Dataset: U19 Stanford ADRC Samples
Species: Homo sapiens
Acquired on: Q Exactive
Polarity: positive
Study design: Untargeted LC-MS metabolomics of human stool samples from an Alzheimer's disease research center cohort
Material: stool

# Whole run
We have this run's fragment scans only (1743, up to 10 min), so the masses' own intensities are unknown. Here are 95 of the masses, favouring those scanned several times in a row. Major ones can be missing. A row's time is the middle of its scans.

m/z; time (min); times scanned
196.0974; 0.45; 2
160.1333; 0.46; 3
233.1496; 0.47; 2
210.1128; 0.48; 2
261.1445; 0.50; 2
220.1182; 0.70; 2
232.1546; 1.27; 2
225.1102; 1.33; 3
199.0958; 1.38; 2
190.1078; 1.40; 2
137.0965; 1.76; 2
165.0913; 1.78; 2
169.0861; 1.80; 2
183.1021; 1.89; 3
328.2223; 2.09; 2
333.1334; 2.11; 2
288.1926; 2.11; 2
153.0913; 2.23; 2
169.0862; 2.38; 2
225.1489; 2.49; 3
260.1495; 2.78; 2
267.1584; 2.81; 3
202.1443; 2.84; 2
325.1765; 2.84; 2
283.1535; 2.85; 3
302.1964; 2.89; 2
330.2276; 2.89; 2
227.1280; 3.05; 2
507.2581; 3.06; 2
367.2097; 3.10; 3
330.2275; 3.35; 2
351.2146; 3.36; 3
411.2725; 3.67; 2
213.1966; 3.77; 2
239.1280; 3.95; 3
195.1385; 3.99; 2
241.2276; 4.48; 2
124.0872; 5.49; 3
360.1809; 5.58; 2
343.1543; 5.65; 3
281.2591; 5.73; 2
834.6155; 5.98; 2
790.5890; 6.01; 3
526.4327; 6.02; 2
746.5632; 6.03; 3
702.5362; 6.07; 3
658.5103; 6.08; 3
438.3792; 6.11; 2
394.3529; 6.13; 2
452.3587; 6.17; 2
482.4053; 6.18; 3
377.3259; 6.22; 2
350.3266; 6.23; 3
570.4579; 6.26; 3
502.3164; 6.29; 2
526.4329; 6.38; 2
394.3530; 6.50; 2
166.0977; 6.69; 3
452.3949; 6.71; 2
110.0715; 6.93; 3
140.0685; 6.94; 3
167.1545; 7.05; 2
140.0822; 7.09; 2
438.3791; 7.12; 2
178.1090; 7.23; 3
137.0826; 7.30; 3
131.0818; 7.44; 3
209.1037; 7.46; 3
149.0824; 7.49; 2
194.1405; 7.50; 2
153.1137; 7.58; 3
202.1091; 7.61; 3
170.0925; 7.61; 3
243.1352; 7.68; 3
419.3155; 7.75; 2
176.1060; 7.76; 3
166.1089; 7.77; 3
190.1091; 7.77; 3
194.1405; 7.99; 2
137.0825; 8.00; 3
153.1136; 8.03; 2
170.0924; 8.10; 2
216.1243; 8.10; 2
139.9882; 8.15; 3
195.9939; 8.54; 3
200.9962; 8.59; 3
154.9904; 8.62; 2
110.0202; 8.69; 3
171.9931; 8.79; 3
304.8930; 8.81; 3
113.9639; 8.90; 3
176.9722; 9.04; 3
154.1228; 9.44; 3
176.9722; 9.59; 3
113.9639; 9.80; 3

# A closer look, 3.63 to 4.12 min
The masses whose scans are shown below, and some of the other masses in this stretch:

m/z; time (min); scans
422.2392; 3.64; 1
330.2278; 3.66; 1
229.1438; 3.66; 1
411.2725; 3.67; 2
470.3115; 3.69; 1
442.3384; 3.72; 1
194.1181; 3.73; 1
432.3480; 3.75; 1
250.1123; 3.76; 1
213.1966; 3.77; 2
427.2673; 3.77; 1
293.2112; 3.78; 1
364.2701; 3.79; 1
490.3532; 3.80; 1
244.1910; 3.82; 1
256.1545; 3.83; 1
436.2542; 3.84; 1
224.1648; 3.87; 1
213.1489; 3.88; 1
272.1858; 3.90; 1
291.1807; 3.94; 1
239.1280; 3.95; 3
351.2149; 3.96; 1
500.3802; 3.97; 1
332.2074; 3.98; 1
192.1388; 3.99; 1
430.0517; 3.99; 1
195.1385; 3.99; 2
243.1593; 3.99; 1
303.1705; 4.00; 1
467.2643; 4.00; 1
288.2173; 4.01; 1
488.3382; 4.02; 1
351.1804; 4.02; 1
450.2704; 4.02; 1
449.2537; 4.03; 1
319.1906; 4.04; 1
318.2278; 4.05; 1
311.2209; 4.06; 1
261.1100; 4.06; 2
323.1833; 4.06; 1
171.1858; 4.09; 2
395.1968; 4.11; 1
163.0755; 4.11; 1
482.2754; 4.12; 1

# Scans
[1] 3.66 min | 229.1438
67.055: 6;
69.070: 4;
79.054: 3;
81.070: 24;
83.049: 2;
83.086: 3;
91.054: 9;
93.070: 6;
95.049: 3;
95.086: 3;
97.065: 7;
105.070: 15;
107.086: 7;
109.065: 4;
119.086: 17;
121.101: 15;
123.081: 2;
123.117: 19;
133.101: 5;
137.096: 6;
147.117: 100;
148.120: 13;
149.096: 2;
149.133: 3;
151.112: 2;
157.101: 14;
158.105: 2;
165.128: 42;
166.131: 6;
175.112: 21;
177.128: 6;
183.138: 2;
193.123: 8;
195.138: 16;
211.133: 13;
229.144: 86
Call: Level 3: C12H20O4 | [M+H]+ | FA 12:2;O2 or isomer. The places of the oxygens and of any double bond are not determined.
Fragment ions: 67.055 = C5H7+ (C7H14O4 lost) | 69.070 = C5H9+ (C7H12O4 lost) | 79.054 = C6H7+ (C6H14O4 lost) | 81.070 = C6H9+ (C6H12O4 lost) | 83.049 = C5H7O+ (C7H14O3 lost) | 83.086 = C6H11+ (C6H10O4 lost) | 91.054 = C7H7+ | 93.070 = C7H9+ (C5H12O4 lost) | 95.049 = C6H7O+ (C6H14O3 lost) | 95.086 = C7H11+ (C5H10O4 lost) | 97.065 = C6H9O+ (C6H12O3 lost) | 105.070 = C8H9+ | 107.086 = C8H11+ (C4H10O4 lost) | 109.065 = C7H9O+ (C5H12O3 lost) | 119.086 = C9H11+ | 121.101 = C9H13+ (C3H8O4 lost) | 123.081 = C8H11O+ (C4H10O3 lost) | 123.117 = C9H15+ (C3H6O4 lost) | 133.101 = C10H13+ | 147.117 = C11H15+ | 157.101 = C12H13+ | 165.128 = C11H17O+ (CH2O2 + H2O lost) | 175.112 = C12H15O+ (3 H2O lost) | 183.138 = C11H19O2+ (CH2O2 lost) | 193.123 = C12H17O2+ (2 H2O lost) | 229.144 = precursor

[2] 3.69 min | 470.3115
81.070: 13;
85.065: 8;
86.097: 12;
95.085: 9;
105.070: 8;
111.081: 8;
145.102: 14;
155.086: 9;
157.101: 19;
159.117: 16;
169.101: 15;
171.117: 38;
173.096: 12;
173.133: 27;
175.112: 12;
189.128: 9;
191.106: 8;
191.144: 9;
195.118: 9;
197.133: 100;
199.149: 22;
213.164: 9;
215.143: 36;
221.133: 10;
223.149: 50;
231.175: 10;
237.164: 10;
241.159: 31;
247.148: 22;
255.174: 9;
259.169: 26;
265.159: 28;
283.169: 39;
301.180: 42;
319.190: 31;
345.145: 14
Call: C25H44NO7+; most likely C25H40O7 as [M+NH4]+. No structure assigned. Confidence 0.83.
Ranked candidates for C25H40O7 [M+NH4]+: CCC(C)(C)C(=O)OC1CC(CO)C=C2C=CC(C)C(CCC(O)CC(O)CC(=O)O)C21 (0.20) | CCC(C)(C)C(=O)OC1CC(C)C(O)C2=CC(O)C(C)C(CCC3CC(O)CC(=O)O3)C21 (0.17) | CCC(C)(C)C(=O)OC1CC(C)C(O)C2C=C(O)C(C)C(CCC3CC(O)CC(=O)O3)C12 (0.05) | CCC(C)C(=O)OC1CC(CO)C=C2C=CC(C)C(CCC(O)CC(O)CC(=O)OC)C21 (0.04) | other (0.54)
Fragment ions: 81.070 = C6H9+ | 85.065 = C5H9O+ | 95.085 = C7H11+ | 105.070 = C8H9+ | 111.081 = C7H11O+ | 145.102 = C11H13+ | 155.086 = C12H11+ | 157.101 = C12H13+ | 159.117 = C12H15+ | 169.101 = C13H13+ | 171.117 = C13H15+ | 173.096 = C12H13O+ | 173.133 = C13H17+ | 175.112 = C12H15O+ | 189.128 = C13H17O+ | 191.106 = C12H15O2+ | 191.144 = C13H19O+ | 195.118 = C15H15+ | 197.133 = C15H17+ | 199.149 = C15H19+ | 213.164 = C16H21+ | 215.143 = C15H19O+ | 221.133 = C17H17+ | 223.149 = C17H19+ | 231.175 = C16H23O+ | 237.164 = C18H21+ | 241.159 = C17H21O+ | 247.148 = C19H19+ | 255.174 = C18H23O+

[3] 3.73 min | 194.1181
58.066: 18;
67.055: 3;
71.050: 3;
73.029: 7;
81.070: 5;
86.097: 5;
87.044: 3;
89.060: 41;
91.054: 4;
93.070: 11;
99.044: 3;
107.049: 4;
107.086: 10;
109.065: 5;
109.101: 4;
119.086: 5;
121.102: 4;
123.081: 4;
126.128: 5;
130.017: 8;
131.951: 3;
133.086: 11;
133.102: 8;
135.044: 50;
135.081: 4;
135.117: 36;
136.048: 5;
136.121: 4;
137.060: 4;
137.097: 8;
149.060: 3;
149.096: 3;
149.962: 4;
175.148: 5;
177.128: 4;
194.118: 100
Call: The ion is C11H16NO2+. Confidence 1.00.
Ranked candidates for C11H16NO2 [M]+: (4-carboxyphenyl)methyl-trimethylazanium, C[N+](C)(C)Cc1ccc(C(=O)O)cc1 (0.15) | other (0.85)
Fragment ions: 58.066 = C3H8N+ (C8H8O2 lost) | 67.055 = C5H7+ (C6H9NO2 lost) | 71.050 = C4H7O+ (C7H9NO lost) | 73.029 = C3H5O2+ (C8H11N lost) | 81.070 = C6H9+ (C5H7NO2 lost) | 86.097 = C5H12N+ (C6H4O2 lost) | 87.044 = C4H7O2+ (C7H9N lost) | 91.054 = C7H7+ (C4H9NO2 lost) | 93.070 = C7H9+ (C4H7NO2 lost) | 99.044 = C5H7O2+ (C6H9N lost) | 107.049 = C7H7O+ (C4H9NO lost) | 107.086 = C8H11+ (C3H5NO2 lost) | 109.065 = C7H9O+ (C4H7NO lost) | 109.101 = C8H13+ (C3H3NO2 lost) | 119.086 = C9H11+ (C2H5NO2 lost) | 121.102 = C9H13+ (C2H3NO2 lost) | 123.081 = C8H11O+ (C3H5NO lost) | 133.102 = C10H13+ (CH3NO2 lost) | 135.044 = C8H7O2+ (C3H9N lost) | 135.081 = C9H11O+ (C2H5NO lost) | 135.117 = C10H15+ (CHNO2 lost) | 137.060 = C8H9O2+ (C3H7N lost) | 137.097 = C9H13O+ (C2H3NO lost) | 149.060 = C9H9O2+ (C2H7N lost) | 149.096 = C10H13O+ (CH3NO lost) | 194.118 = precursor

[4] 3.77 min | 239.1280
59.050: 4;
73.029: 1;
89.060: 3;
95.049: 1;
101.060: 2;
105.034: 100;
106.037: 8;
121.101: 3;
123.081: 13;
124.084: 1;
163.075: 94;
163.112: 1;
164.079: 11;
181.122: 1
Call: C13H19O4+; most likely C13H18O4 as [M+H]+. No structure assigned. Confidence 0.96.
Ranked candidates for C13H18O4 [M+H]+: 2-[2-(2-methoxyethoxy)ethoxy]-1-phenylethanone, COCCOCCOCC(=O)c1ccccc1 (0.14) | 1-(2-hydroxypropoxy)propan-2-yl benzoate, CC(O)COCC(C)OC(=O)c1ccccc1 (0.09) | other (0.77)
Fragment ions: 105.034 = C7H5O+ (C6H14O3 lost) | 123.081 = C8H11O+ (C5H8O3 lost) | 163.075 = C10H11O2+ (C3H8O2 lost)

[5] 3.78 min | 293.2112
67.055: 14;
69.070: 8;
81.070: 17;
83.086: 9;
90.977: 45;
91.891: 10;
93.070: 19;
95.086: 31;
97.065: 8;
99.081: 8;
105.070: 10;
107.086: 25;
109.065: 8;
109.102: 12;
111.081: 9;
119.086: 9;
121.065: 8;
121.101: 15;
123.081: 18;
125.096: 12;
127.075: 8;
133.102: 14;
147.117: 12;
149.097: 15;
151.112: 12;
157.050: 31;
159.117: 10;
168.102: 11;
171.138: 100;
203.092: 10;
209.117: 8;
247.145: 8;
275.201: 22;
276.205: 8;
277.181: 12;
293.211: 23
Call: The ion is C18H29O3+. Confidence 0.99.
Fragment ions: 67.055 = C5H7+ | 69.070 = C5H9+ | 81.070 = C6H9+ | 83.086 = C6H11+ | 93.070 = C7H9+ | 95.086 = C7H11+ (C11H18O3 lost) | 97.065 = C6H9O+ (C12H20O2 lost) | 99.081 = C6H11O+ (C12H18O2 lost) | 105.070 = C8H9+ (C10H20O3 lost) | 107.086 = C8H11+ (C10H18O3 lost) | 109.065 = C7H9O+ (C11H20O2 lost) | 109.102 = C8H13+ (C10H16O3 lost) | 111.081 = C7H11O+ (C11H18O2 lost) | 119.086 = C9H11+ (C9H18O3 lost) | 121.065 = C8H9O+ (C10H20O2 lost) | 121.101 = C9H13+ (C9H16O3 lost) | 123.081 = C8H11O+ (C10H18O2 lost) | 125.096 = C8H13O+ (C10H16O2 lost) | 127.075 = C7H11O2+ (C11H18O lost) | 133.102 = C10H13+ (C8H16O3 lost) | 147.117 = C11H15+ (C7H14O3 lost) | 149.097 = C10H13O+ (C8H16O2 lost) | 151.112 = C10H15O+ (C8H14O2 lost) | 159.117 = C12H15+ (C6H14O3 lost) | 171.138 = C10H19O2+ (C8H10O lost) | 209.117 = C12H17O3+ (C6H12 lost) | 275.201 = C18H27O2+ (H2O lost) | 277.181 = C17H25O3+ (CH4 lost) | 293.211 = precursor

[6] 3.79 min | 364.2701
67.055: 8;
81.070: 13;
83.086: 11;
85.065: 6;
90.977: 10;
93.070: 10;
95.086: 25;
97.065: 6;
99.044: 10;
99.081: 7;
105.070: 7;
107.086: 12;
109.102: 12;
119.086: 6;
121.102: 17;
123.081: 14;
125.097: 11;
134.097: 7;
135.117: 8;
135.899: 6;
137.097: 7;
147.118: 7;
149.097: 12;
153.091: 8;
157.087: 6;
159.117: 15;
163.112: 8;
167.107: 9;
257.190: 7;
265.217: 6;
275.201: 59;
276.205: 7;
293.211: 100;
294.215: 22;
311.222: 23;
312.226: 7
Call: C18H38NO6+; most likely C18H34O6 as [M+NH4]+. No structure assigned. Confidence 0.96.
Fragment ions: 67.055 = C5H7+ | 81.070 = C6H9+ | 83.086 = C6H11+ | 85.065 = C5H9O+ | 93.070 = C7H9+ | 95.086 = C7H11+ | 97.065 = C6H9O+ | 99.044 = C5H7O2+ | 99.081 = C6H11O+ | 105.070 = C8H9+ | 107.086 = C8H11+ | 109.102 = C8H13+ | 119.086 = C9H11+ | 121.102 = C9H13+ | 123.081 = C8H11O+ | 125.097 = C8H13O+ | 135.117 = C10H15+ | 137.097 = C9H13O+ | 147.118 = C11H15+ | 149.097 = C10H13O+ | 153.091 = C9H13O2+ | 157.087 = C8H13O3+ | 159.117 = C12H15+ | 163.112 = C11H15O+ | 167.107 = C10H15O2+ | 265.217 = C17H29O2+ | 275.201 = C18H27O2+ | 293.211 = C18H29O3+ | 311.222 = C18H31O4+ (2 H2O + NH3 lost)

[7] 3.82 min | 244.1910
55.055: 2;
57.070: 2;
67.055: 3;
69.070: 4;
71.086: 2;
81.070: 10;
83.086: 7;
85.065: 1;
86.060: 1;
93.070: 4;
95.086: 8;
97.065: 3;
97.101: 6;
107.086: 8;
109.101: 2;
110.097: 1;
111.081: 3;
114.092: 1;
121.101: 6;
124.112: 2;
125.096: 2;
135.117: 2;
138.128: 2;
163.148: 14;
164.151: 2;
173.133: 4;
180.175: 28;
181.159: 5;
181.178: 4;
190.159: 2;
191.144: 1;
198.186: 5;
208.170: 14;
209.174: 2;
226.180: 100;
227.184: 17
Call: C13H26NO3+; most likely C13H25NO3 as [M+H]+. No structure assigned. Confidence 0.98.
Ranked candidates for C13H25NO3 [M+H]+: 13-amino-13-oxotridecanoic acid, NC(=O)CCCCCCCCCCCC(=O)O (in silico) (0.21) | other (0.79)
Fragment ions: 81.070 = C6H9+ (C7H17NO3 lost) | 83.086 = C6H11+ (C7H15NO3 lost) | 95.086 = C7H11+ (C6H15NO3 lost) | 97.101 = C7H13+ (C6H13NO3 lost) | 107.086 = C8H11+ | 121.101 = C9H13+ | 163.148 = C12H19+ | 180.175 = C12H22N+ (CH2O2 + H2O lost) | 181.159 = C12H21O+ (CH5NO2 lost) | 198.186 = C12H24NO+ (CH2O2 lost) | 208.170 = C13H22NO+ (2 H2O lost) | 226.180 = C13H24NO2+ (H2O lost)

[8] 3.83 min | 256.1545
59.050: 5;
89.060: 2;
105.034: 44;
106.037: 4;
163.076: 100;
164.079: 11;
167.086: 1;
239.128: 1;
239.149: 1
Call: The ion is C13H22NO4+. Confidence 1.00.
Fragment ions: 59.050 = C3H7O+ (C10H15NO3 lost) | 105.034 = C7H5O+ | 163.076 = C10H11O2+

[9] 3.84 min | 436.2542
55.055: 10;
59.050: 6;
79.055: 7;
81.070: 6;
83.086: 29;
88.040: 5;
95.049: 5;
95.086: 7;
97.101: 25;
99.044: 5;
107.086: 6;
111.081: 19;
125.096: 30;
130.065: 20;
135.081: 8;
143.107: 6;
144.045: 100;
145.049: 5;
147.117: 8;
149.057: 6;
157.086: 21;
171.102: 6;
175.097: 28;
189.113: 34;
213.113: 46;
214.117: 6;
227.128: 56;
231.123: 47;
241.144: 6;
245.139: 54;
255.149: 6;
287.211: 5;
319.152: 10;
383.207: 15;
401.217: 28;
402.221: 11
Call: The ion is C20H38NO9+. Confidence 0.98.
Fragment ions: 55.055 = C4H7+ | 59.050 = C3H7O+ | 79.055 = C6H7+ | 81.070 = C6H9+ | 83.086 = C6H11+ | 95.049 = C6H7O+ | 95.086 = C7H11+ | 97.101 = C7H13+ | 99.044 = C5H7O2+ | 107.086 = C8H11+ | 111.081 = C7H11O+ | 125.096 = C8H13O+ | 135.081 = C9H11O+ | 143.107 = C8H15O2+ | 147.117 = C11H15+ | 157.086 = C8H13O3+ | 171.102 = C9H15O3+ | 175.097 = C8H15O4+ | 189.113 = C9H17O4+ | 213.113 = C11H17O4+ | 227.128 = C12H19O4+ | 231.123 = C11H19O5+ | 241.144 = C13H21O4+ (C7H17NO5 lost) | 245.139 = C12H21O5+ (C8H17NO4 lost) | 383.207 = C20H31O7+ (2 H2O + NH3 lost) | 401.217 = C20H33O8+ (H2O + NH3 lost)

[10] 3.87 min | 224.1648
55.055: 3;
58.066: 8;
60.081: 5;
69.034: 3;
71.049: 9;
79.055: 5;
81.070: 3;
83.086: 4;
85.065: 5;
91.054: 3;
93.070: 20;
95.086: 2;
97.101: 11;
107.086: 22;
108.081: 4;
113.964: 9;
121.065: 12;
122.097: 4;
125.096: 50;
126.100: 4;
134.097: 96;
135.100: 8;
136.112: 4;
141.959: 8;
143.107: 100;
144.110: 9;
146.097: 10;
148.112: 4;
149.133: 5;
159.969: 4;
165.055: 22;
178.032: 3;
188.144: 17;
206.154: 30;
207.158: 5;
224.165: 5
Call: The ion is C13H22NO2+. Confidence 1.00.
Fragment ions: 58.066 = C3H8N+ (C10H14O2 lost) | 60.081 = C3H10N+ (C10H12O2 lost) | 71.049 = C4H7O+ (C9H15NO lost) | 79.055 = C6H7+ (C7H15NO2 lost) | 85.065 = C5H9O+ (C8H13NO lost) | 93.070 = C7H9+ (C6H13NO2 lost) | 97.101 = C7H13+ (C6H9NO2 lost) | 107.086 = C8H11+ (C5H11NO2 lost) | 121.065 = C8H9O+ (C5H13NO lost) | 125.096 = C8H13O+ (C5H9NO lost) | 134.097 = C9H12N+ (C4H10O2 lost) | 143.107 = C8H15O2+ (C5H7N lost) | 146.097 = C10H12N+ | 149.133 = C11H17+ (C2H5NO2 lost) | 188.144 = C13H18N+ (2 H2O lost) | 206.154 = C13H20NO+ (H2O lost) | 224.165 = precursor

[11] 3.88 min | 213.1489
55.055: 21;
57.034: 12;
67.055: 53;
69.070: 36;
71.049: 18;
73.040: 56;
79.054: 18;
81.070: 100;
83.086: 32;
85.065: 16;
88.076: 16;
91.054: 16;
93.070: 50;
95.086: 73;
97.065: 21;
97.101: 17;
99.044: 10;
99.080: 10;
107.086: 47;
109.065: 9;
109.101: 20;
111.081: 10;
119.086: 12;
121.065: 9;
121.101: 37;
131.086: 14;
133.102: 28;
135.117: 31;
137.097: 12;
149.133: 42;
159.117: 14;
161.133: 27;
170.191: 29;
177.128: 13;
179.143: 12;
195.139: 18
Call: The ion is C12H21O3+. Confidence 1.00.
Ranked candidates for C12H22O4 [M+H-H2O]+: Dodecanedioic acid, O=C(O)CCCCCCCCCCC(=O)O (0.13) | other (0.87)
Fragment ions: 55.055 = C4H7+ (C8H14O3 lost) | 57.034 = C3H5O+ (C9H16O2 lost) | 67.055 = C5H7+ (C7H14O3 lost) | 69.070 = C5H9+ (C7H12O3 lost) | 71.049 = C4H7O+ (C8H14O2 lost) | 79.054 = C6H7+ (C6H14O3 lost) | 81.070 = C6H9+ (C6H12O3 lost) | 83.086 = C6H11+ (C6H10O3 lost) | 85.065 = C5H9O+ (C7H12O2 lost) | 91.054 = C7H7+ | 93.070 = C7H9+ (C5H12O3 lost) | 95.086 = C7H11+ (C5H10O3 lost) | 97.065 = C6H9O+ (C6H12O2 lost) | 97.101 = C7H13+ (C5H8O3 lost) | 99.044 = C5H7O2+ (C7H14O lost) | 99.080 = C6H11O+ (C6H10O2 lost) | 107.086 = C8H11+ (C4H10O3 lost) | 109.065 = C7H9O+ (C5H12O2 lost) | 109.101 = C8H13+ (C4H8O3 lost) | 111.081 = C7H11O+ (C5H10O2 lost) | 119.086 = C9H11+ | 121.101 = C9H13+ (C3H8O3 lost) | 131.086 = C10H11+ | 133.102 = C10H13+ | 135.117 = C10H15+ (C2H6O3 lost) | 137.097 = C9H13O+ (C3H8O2 lost) | 149.133 = C11H17+ (CH2O2 + H2O lost) | 159.117 = C12H15+ (3 H2O lost) | 177.128 = C12H17O+ (2 H2O lost) | 195.139 = C12H19O2+ (H2O lost)

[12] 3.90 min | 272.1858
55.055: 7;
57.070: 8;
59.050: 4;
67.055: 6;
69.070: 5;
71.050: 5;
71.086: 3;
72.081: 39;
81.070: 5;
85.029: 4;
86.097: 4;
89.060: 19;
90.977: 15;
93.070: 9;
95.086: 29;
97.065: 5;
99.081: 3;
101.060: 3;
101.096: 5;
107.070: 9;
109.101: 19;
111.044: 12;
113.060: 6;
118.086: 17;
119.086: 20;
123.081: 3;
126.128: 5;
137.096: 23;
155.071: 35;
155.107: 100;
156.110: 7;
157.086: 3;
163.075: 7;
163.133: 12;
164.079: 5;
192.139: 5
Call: The ion is C14H26NO4+. Confidence 0.98.
Fragment ions: 55.055 = C4H7+ | 57.070 = C4H9+ | 59.050 = C3H7O+ | 67.055 = C5H7+ | 69.070 = C5H9+ | 71.050 = C4H7O+ | 81.070 = C6H9+ (C8H17NO4 lost) | 93.070 = C7H9+ (C7H17NO4 lost) | 95.086 = C7H11+ (C7H15NO4 lost) | 97.065 = C6H9O+ (C8H17NO3 lost) | 101.096 = C6H13O+ (C8H13NO3 lost) | 107.070 = C4H11O3+ (C10H15NO lost) | 109.101 = C8H13+ (C6H13NO4 lost) | 111.044 = C6H7O2+ (C8H19NO2 lost) | 113.060 = C6H9O2+ (C8H17NO2 lost) | 119.086 = C9H11+ | 137.096 = C9H13O+ (C5H13NO3 lost) | 155.071 = C8H11O3+ (C6H15NO lost) | 155.107 = C9H15O2+ (C5H11NO2 lost) | 163.133 = C8H19O3+ (C6H7NO lost) | 192.139 = C12H18NO+

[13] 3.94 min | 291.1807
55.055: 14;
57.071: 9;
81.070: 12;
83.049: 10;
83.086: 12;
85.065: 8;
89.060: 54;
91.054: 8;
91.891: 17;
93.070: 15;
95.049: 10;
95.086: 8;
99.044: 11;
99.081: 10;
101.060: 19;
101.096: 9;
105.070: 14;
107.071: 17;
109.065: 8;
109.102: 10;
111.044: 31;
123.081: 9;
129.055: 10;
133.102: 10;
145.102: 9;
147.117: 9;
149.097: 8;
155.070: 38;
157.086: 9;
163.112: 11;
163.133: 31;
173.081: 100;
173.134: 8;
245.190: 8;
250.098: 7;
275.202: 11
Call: C14H27O6+; most likely C14H26O6 as [M+H]+. No structure assigned. Confidence 0.93.
Ranked candidates for C14H26O6 [M+H]+: 6-[2-(2-butoxyethoxy)ethoxy]-6-oxohexanoic acid, CCCCOCCOCCOC(=O)CCCCC(=O)O (0.46) | other (0.54)
Fragment ions: 55.055 = C4H7+ | 57.071 = C4H9+ | 81.070 = C6H9+ | 83.049 = C5H7O+ | 83.086 = C6H11+ | 85.065 = C5H9O+ | 89.060 = C4H9O2+ | 91.054 = C7H7+ | 93.070 = C7H9+ | 95.049 = C6H7O+ | 95.086 = C7H11+ (C7H16O6 lost) | 99.044 = C5H7O2+ (C9H20O4 lost) | 99.081 = C6H11O+ (C8H16O5 lost) | 101.060 = C5H9O2+ (C9H18O4 lost) | 101.096 = C6H13O+ (C8H14O5 lost) | 105.070 = C8H9+ | 107.071 = C4H11O3+ (C10H16O3 lost) | 109.065 = C7H9O+ | 109.102 = C8H13+ (C6H14O6 lost) | 111.044 = C6H7O2+ | 123.081 = C8H11O+ | 129.055 = C6H9O3+ (C8H18O3 lost) | 133.102 = C10H13+ | 145.102 = C11H13+ | 147.117 = C11H15+ | 149.097 = C10H13O+ | 155.070 = C8H11O3+ | 157.086 = C8H13O3+ (C6H14O3 lost) | 163.112 = C11H15O+ | 163.133 = C8H19O3+ (C6H8O3 lost) | 173.081 = C8H13O4+ (C6H14O2 lost) | 173.134 = C13H17+

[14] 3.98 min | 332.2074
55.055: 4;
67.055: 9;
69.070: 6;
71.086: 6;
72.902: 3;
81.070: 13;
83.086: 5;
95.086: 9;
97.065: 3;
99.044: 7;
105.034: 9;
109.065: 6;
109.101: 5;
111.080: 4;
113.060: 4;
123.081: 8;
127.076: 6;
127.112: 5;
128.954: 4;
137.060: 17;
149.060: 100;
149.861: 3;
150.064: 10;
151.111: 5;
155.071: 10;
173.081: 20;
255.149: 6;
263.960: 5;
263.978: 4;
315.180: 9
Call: The ion is C16H30NO6+. Confidence 0.98.
Fragment ions: 67.055 = C5H7+ | 69.070 = C5H9+ | 71.086 = C5H11+ | 81.070 = C6H9+ | 83.086 = C6H11+ | 95.086 = C7H11+ | 99.044 = C5H7O2+ | 105.034 = C7H5O+ | 109.065 = C7H9O+ | 109.101 = C8H13+ | 113.060 = C6H9O2+ | 123.081 = C8H11O+ | 127.076 = C7H11O2+ | 127.112 = C8H15O+ | 137.060 = C8H9O2+ | 149.060 = C9H9O2+ | 151.111 = C10H15O+ (C6H15NO5 lost) | 155.071 = C8H11O3+ (C8H19NO3 lost) | 173.081 = C8H13O4+ (C8H17NO2 lost) | 315.180 = C16H27O6+ (NH3 lost)

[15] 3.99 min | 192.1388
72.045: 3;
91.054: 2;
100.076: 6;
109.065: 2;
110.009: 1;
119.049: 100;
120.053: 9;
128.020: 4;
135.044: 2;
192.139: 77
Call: The ion is C12H18NO+. Confidence 1.00.
Fragment ions: 100.076 = C5H10NO+ (C7H8 lost) | 119.049 = C8H7O+ (C4H11N lost) | 192.139 = precursor

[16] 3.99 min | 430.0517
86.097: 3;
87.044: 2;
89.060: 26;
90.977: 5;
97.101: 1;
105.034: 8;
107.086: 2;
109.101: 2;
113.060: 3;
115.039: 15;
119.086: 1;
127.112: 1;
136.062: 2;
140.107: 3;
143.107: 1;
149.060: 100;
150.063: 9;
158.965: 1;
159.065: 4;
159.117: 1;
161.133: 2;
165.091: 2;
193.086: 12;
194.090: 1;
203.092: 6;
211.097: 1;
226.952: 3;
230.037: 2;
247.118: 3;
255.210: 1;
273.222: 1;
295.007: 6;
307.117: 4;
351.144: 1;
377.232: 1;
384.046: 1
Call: Low-mass fragments fit 115.039 C5H7O3+, 89.060 C4H9O2+. Commonly read as 89.060 (polyethylene glycol unit), though other structures fit.

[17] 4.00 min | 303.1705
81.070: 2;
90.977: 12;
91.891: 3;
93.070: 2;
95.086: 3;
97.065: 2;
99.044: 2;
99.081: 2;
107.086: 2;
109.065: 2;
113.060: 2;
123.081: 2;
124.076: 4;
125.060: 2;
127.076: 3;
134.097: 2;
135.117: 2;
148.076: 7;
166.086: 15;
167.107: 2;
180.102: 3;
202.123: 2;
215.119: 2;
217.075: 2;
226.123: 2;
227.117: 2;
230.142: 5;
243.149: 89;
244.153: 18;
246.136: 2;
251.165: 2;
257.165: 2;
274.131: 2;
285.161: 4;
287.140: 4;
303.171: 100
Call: C17H23N2O3+; most likely C17H22N2O3 as [M+H]+. No structure assigned. Confidence 0.86.
Ranked candidates for C17H22N2O3 [M+H]+: CCC1=C(C)C(=O)NC1=Cc1[nH]c(C)c(CCC(=O)O)c1C (0.28) | other (0.72)
Fragment ions: 124.076 = C7H10NO+ (C10H13NO2 lost) | 148.076 = C9H10NO+ (C8H13NO2 lost) | 166.086 = C9H12NO2+ (C8H11NO lost) | 243.149 = C15H19N2O+ (C2H4O2 lost) | 285.161 = C17H21N2O2+ (H2O lost) | 287.140 = C16H19N2O3+ (CH4 lost) | 303.171 = precursor

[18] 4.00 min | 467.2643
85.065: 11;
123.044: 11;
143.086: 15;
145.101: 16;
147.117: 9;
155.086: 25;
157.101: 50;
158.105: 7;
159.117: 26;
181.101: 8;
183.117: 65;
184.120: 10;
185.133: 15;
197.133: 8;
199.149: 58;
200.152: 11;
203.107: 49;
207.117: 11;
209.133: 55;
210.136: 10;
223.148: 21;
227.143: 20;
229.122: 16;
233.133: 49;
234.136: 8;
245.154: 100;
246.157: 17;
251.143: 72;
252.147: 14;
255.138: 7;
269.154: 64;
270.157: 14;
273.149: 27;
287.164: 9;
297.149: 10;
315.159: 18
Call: C25H39O8+; most likely C25H38O8 as [M+H]+. No structure assigned. Confidence 0.96.
Fragment ions: 85.065 = C5H9O+ | 123.044 = C7H7O2+ | 143.086 = C11H11+ | 145.101 = C11H13+ | 147.117 = C11H15+ | 155.086 = C12H11+ | 157.101 = C12H13+ | 159.117 = C12H15+ | 181.101 = C14H13+ | 183.117 = C14H15+ | 185.133 = C14H17+ | 197.133 = C15H17+ | 199.149 = C15H19+ | 203.107 = C13H15O2+ | 207.117 = C16H15+ | 209.133 = C16H17+ | 223.148 = C17H19+ | 227.143 = C16H19O+ | 229.122 = C15H17O2+ | 233.133 = C18H17+ | 245.154 = C16H21O2+ | 251.143 = C18H19O+ | 255.138 = C17H19O2+ | 273.149 = C17H21O3+ (C8H18O5 lost) | 287.164 = C18H23O3+ (C7H16O5 lost)

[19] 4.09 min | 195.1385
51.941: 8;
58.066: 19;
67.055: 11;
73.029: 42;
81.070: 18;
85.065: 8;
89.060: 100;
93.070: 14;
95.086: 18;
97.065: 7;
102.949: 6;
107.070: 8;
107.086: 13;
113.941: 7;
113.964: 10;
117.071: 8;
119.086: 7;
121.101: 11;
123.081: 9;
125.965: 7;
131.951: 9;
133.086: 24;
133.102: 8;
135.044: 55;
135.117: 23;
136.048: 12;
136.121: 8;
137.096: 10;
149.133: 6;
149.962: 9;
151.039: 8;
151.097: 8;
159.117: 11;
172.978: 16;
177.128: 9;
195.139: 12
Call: The ion is C12H19O2+. Confidence 1.00.
Fragment ions: 67.055 = C5H7+ (C7H12O2 lost) | 73.029 = C3H5O2+ (C9H14 lost) | 81.070 = C6H9+ (C6H10O2 lost) | 85.065 = C5H9O+ (C7H10O lost) | 93.070 = C7H9+ (C5H10O2 lost) | 95.086 = C7H11+ (C5H8O2 lost) | 97.065 = C6H9O+ (C6H10O lost) | 107.086 = C8H11+ (C4H8O2 lost) | 117.071 = C9H9+ | 119.086 = C9H11+ (C3H8O2 lost) | 121.101 = C9H13+ (C3H6O2 lost) | 123.081 = C8H11O+ (C4H8O lost) | 133.102 = C10H13+ (C2H6O2 lost) | 135.117 = C10H15+ (C2H4O2 lost) | 137.096 = C9H13O+ (C3H6O lost) | 149.133 = C11H17+ (CH2O2 lost) | 159.117 = C12H15+ (2 H2O lost) | 177.128 = C12H17O+ (H2O lost) | 195.139 = precursor

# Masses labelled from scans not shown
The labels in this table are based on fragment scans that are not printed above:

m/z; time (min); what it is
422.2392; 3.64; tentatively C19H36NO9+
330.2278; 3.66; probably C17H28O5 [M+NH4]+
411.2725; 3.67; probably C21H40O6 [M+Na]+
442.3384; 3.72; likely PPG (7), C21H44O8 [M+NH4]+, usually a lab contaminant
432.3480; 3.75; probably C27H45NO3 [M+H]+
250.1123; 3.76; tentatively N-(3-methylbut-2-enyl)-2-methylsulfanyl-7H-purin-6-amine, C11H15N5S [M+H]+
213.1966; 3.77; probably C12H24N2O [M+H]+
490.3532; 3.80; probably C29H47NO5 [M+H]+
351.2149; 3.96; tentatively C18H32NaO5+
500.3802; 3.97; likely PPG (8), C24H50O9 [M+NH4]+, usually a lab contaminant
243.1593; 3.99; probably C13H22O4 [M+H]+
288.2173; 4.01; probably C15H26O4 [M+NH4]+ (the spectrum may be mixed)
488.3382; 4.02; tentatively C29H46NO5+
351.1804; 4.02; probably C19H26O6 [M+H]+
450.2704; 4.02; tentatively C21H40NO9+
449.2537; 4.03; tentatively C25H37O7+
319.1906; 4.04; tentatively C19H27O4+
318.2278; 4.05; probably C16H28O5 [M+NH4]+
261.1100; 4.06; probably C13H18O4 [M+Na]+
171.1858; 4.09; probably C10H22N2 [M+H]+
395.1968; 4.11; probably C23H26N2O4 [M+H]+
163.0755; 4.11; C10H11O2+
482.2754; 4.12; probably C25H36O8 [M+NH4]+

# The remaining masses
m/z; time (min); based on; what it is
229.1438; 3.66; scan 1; tentatively FA 12:2;O2 or an isomer, C12H20O4 [M+H]+
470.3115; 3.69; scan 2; probably C25H40O7 [M+NH4]+
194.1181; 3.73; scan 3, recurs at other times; C11H16NO2+ (perhaps background, or a peak's tail)
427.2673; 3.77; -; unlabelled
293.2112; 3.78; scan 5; C18H29O3+
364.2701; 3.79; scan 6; probably C18H34O6 [M+NH4]+
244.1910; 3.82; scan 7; probably C13H25NO3 [M+H]+
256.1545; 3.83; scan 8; C13H22NO4+
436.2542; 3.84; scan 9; C20H38NO9+
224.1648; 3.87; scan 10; C13H22NO2+
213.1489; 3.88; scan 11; C12H21O3+
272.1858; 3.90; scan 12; C14H26NO4+
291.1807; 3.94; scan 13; probably C14H26O6 [M+H]+
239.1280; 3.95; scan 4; probably C13H18O4 [M+H]+
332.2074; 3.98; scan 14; C16H30NO6+
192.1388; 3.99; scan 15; C12H18NO+
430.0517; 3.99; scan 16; unlabelled
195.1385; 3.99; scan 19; C12H19O2+
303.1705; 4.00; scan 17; probably C17H22N2O3 [M+H]+
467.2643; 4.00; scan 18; probably C25H38O8 [M+H]+
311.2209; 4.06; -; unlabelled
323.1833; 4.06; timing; probably [M+Na]+ of the molecule that gives 318.2278 (C16H28O5)

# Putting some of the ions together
- At 4.05 min, 2 masses probably come from one molecule, C16H28O5: 318.2278 [M+NH4]+ and 323.1833 [M+Na]+.